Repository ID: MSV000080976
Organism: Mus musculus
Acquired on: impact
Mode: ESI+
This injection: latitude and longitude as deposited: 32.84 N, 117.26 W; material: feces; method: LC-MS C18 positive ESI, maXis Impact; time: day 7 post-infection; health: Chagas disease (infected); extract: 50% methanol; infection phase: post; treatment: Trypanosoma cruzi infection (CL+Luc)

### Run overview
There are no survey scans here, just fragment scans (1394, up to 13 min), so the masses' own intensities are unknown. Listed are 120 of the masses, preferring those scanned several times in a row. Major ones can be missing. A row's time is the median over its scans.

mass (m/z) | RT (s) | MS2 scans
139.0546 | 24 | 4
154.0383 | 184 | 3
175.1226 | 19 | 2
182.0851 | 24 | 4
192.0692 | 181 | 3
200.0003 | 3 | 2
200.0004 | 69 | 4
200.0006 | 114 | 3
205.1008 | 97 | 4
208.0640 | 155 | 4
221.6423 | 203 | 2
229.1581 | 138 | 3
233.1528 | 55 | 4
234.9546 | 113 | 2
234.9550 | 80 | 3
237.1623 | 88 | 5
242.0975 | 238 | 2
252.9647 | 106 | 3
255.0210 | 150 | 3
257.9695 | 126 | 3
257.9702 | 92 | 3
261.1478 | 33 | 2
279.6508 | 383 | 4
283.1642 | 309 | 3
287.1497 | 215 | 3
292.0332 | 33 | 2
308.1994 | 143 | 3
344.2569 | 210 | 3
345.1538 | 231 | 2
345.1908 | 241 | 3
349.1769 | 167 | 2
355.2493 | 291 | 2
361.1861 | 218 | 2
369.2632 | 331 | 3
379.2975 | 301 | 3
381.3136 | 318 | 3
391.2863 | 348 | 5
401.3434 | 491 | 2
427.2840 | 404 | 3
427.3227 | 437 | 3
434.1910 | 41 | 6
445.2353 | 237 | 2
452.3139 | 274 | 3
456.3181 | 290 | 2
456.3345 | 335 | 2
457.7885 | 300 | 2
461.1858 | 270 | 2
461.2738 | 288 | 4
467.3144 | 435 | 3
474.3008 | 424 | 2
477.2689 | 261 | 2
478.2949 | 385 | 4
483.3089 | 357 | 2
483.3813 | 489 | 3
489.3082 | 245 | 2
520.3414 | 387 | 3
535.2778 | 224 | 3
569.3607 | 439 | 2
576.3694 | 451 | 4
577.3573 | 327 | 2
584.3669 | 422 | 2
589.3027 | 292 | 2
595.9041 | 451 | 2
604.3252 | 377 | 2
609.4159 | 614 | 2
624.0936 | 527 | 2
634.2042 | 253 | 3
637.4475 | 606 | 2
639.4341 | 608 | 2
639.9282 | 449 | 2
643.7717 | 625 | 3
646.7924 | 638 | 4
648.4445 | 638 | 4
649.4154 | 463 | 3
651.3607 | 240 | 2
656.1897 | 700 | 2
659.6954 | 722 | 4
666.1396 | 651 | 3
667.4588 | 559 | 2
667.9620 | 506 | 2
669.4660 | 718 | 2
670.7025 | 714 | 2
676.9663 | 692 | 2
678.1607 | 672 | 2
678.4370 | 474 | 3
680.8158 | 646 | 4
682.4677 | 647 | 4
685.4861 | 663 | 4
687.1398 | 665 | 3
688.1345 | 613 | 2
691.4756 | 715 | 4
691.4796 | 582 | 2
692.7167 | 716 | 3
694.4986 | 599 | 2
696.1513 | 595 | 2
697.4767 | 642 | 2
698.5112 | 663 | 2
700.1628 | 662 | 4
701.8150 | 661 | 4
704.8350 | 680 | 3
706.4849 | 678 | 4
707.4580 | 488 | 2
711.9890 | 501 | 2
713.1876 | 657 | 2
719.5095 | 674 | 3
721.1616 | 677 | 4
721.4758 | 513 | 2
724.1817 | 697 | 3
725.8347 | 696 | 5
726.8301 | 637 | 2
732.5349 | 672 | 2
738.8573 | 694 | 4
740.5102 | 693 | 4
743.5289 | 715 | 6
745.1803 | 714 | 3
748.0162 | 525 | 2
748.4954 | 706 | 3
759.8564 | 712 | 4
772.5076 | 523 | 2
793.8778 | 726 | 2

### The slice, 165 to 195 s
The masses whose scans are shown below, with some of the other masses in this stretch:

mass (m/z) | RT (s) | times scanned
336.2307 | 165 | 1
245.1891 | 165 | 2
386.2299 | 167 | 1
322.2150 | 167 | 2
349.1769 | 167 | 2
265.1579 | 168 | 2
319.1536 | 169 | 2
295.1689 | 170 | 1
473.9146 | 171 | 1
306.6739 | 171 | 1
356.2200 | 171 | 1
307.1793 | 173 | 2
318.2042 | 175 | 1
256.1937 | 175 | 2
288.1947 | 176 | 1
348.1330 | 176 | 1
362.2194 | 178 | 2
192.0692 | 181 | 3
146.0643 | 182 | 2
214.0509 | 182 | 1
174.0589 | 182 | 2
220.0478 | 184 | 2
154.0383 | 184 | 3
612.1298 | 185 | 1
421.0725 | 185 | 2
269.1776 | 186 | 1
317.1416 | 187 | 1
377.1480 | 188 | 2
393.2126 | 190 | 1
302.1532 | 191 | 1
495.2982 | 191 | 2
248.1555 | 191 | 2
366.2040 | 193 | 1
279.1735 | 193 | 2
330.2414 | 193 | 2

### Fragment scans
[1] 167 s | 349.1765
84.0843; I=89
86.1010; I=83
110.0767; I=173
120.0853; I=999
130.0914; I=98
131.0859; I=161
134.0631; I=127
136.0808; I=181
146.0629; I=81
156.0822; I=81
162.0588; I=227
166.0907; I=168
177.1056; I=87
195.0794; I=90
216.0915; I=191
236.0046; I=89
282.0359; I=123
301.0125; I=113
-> Ion formula probably C18H25N2O5+. A better scan would help confirm this.

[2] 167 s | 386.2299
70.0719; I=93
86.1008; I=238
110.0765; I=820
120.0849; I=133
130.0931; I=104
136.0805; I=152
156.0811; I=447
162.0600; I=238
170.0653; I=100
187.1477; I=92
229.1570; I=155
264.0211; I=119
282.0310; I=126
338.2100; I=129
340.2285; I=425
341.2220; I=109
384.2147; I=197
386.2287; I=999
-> Ion formula probably C18H32N3O6+. A better scan would help confirm this.

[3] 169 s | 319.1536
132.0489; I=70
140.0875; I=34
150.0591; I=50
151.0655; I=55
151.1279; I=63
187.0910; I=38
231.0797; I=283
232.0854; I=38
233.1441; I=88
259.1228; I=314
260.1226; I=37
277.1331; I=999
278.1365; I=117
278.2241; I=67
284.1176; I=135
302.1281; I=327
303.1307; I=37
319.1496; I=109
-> Ion formula probably C14H19N6O3+. A better scan would help confirm this. Some main peaks are unassigned, so the spectrum may be mixed.

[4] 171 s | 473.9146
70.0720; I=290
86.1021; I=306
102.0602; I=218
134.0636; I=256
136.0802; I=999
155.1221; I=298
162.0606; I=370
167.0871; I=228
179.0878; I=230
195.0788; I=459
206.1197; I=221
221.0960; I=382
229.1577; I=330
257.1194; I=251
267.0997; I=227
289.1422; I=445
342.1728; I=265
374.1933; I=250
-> No confident match or formula.

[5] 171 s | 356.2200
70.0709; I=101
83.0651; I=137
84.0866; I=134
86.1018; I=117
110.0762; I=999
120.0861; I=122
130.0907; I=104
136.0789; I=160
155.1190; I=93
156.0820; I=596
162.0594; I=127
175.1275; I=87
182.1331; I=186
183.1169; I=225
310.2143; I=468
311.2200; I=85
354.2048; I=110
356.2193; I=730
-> Ion formula probably C17H30N3O5+. This ion alone may not settle the call.

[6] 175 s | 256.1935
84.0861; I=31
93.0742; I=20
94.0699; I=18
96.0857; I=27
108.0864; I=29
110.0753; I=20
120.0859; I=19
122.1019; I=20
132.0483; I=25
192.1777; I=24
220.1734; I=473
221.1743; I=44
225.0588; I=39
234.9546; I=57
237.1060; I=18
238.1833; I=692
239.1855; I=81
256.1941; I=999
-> Mass differences fit H2O to 238.1833, 2 H2O to 220.1734.

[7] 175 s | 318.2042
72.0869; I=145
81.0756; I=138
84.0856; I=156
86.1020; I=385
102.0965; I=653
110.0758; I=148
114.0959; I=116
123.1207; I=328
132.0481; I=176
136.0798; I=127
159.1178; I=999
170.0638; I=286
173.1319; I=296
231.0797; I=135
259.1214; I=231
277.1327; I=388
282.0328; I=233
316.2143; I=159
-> Ion formula probably C14H28N3O5+. A better scan would help confirm this. Some main peaks are unassigned, so the spectrum may be mixed.

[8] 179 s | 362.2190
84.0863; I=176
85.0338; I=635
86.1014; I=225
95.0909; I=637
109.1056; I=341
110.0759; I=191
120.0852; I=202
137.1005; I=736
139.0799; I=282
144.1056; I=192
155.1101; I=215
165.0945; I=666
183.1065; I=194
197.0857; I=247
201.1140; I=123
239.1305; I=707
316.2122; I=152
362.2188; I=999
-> Ion formula probably C17H32NO7+. Some main peaks are unassigned, so the spectrum may be mixed.

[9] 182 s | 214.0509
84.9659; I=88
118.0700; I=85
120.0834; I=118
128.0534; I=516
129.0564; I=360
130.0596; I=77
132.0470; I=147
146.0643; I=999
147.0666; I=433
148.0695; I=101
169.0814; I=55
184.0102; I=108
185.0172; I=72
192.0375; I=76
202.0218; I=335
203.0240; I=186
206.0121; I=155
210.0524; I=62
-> Ion C7H13NNaO3S+, likely [M+Na]+ of C7H13NO3S; structure open. This ion alone may not settle the call.
Annotated peaks: 146.0643: C6H12NOS+ loss of CHNaO2; 128.0534: C6H10NS+ loss of CH3NaO3; 118.0700: C5H12NS+ loss of C2HNaO3

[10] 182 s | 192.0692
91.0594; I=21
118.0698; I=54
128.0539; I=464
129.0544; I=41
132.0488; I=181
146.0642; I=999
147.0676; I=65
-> Elutes with scan 9, and together they fit one molecule, C7H13NO3S, as [M+Na]+ there and [M+H]+ here. Tentatively N-acetyl-dl-methionine, CSCCC(NC(C)=O)C(=O)O (C7H13NO3S, [M+H]+).
Annotated peaks: 146.0642: C6H12NOS+ loss of CH2O2; 132.0488: C5H10NOS+ loss of C2H4O2; 128.0539: C6H10NS+ loss of CH2O2 + H2O; 118.0698: C5H12NS+ loss of C2H2O3
Possible structures for C7H13NO3S [M+H]+ (probability): N-acetyl-dl-methionine, CSCCC(NC(C)=O)C(=O)O 52%; CC(=O)CNC(CCS)C(=O)O 5%; other 43%

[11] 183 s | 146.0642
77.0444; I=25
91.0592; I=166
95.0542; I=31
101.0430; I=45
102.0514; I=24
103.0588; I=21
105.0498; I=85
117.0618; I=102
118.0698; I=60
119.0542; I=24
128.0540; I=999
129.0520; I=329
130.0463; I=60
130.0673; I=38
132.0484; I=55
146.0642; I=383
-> Ion C6H12NOS+, likely [M+H]+ of C6H11NOS; structure open. A better scan would help confirm this.
Annotated peaks: 146.0642: C6H12NOS+ (precursor); 132.0484: C5H10NOS+ loss of CH2; 128.0540: C6H10NS+ loss of H2O; 118.0698: C5H12NS+ loss of CO; 101.0430: C5H9S+ loss of CH3NO

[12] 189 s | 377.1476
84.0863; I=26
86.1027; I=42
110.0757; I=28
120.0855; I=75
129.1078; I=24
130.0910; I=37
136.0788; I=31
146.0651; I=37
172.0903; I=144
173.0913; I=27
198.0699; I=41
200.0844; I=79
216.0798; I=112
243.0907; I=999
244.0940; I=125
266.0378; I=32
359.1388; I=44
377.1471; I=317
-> Tentatively Riboflavin, Cc1cc2nc3c(=O)[nH]c(=O)nc-3n(CC(O)C(O)C(O)CO)c2cc1C (C17H20N4O6, [M+H]+). A better scan would help confirm this.
Annotated peaks: 377.1471: C17H21N4O6+ (precursor); 243.0907: C14H13NO3+•; 216.0798: C13H12O3+•; 172.0903: C12H12O+•
Possible structures for C17H20N4O6 [M+H]+ (probability): Riboflavin, Cc1cc2nc3c(=O)[nH]c(=O)nc-3n(CC(O)C(O)C(O)CO)c2cc1C 52%; Cc1ccc2c(nc3c(=O)[nH]c(=O)nc-3n2CC(O)C(O)C(O)CO)c1C 9%; other 39%

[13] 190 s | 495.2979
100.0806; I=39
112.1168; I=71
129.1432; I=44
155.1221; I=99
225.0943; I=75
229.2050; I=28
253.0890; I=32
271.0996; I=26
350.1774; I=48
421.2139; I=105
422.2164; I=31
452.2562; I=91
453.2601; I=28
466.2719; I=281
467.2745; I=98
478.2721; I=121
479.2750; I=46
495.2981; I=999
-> Ion C28H39N4O4+, likely [M+H]+ of C28H38N4O4; structure open. Class: Macrolactams.
Annotated peaks: 495.2981: C28H39N4O4+ (precursor); 478.2721: C28H36N3O4+ loss of NH3; 466.2719: C27H36N3O4+ loss of CH3N; 452.2562: C26H34N3O4+ loss of C2H5N; 421.2139: C25H29N2O4+ loss of C3H10N2; 350.1774: C22H24NO3+; 271.0996: C17H11N4+
Possible structures for C28H38N4O4 [M+H]+ (probability): O=C1CC2NCCCNCCCCN(CCCN1)C(=O)CCc1ccc(O)c(c1)Oc1ccc2cc1 (in silico) 17%; other 83%

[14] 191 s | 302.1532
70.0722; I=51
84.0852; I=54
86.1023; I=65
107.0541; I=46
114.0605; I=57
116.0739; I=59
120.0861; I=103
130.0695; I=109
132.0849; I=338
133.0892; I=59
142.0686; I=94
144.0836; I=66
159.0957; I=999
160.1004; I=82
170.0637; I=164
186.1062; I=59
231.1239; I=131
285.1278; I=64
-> Candidate ion formulas, none certain: C13H24N3O3S+, score 0.33.

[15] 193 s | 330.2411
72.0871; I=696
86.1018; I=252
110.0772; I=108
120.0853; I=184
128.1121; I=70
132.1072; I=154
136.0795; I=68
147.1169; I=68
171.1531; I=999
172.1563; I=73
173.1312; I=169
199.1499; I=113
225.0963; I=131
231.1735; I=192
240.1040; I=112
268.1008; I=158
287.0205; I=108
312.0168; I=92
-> Ion formula probably C16H32N3O4+. Some main peaks are unassigned, so the spectrum may be mixed.

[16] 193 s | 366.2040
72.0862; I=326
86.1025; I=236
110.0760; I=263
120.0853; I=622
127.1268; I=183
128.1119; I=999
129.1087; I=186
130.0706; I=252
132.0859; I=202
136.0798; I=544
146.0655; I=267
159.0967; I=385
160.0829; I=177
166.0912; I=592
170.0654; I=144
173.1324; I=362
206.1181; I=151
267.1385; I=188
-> Ion formula probably C18H28N3O5+. Some main peaks are unassigned, so the spectrum may be mixed.

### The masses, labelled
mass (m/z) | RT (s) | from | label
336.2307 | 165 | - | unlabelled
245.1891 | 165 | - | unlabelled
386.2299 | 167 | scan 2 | tentatively C18H32N3O6+
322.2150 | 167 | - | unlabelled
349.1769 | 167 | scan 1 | tentatively C18H25N2O5+
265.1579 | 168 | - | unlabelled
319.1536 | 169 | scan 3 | tentatively C14H19N6O3+ (the spectrum may be mixed)
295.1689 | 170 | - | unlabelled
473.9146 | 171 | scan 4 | unlabelled
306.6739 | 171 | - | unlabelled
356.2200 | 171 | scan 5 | tentatively C17H30N3O5+
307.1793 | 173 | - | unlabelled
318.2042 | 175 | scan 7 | tentatively C14H28N3O5+ (the spectrum may be mixed)
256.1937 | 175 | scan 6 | unlabelled
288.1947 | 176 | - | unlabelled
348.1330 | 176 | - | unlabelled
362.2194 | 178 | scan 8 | tentatively C17H32NO7+ (the spectrum may be mixed)
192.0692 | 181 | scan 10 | tentatively N-acetyl-dl-methionine, C7H13NO3S [M+H]+
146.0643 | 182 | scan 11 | probably C6H11NOS [M+H]+
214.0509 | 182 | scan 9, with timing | probably [M+Na]+ of the molecule that gives 192.0692 (tentatively N-acetyl-dl-methionine)
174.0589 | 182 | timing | probably [M+H-H2O]+ of the molecule that gives 192.0692 (tentatively N-acetyl-dl-methionine)
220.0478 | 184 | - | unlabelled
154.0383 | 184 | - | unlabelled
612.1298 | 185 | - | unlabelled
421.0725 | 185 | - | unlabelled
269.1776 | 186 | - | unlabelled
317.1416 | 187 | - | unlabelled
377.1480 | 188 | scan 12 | tentatively Riboflavin, C17H20N4O6 [M+H]+
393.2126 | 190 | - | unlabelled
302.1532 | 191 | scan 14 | unlabelled
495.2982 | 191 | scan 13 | probably C28H38N4O4 [M+H]+
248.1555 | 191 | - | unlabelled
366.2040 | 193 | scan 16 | tentatively C18H28N3O5+ (the spectrum may be mixed)
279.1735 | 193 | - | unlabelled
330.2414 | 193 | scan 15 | tentatively C16H32N3O4+ (the spectrum may be mixed)

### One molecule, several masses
- At 181 s, 3 masses probably come from one molecule, tentatively N-acetyl-dl-methionine (C7H13NO3S): 192.0692 [M+H]+, 214.0509 [M+Na]+ and 174.0589 [M+H-H2O]+.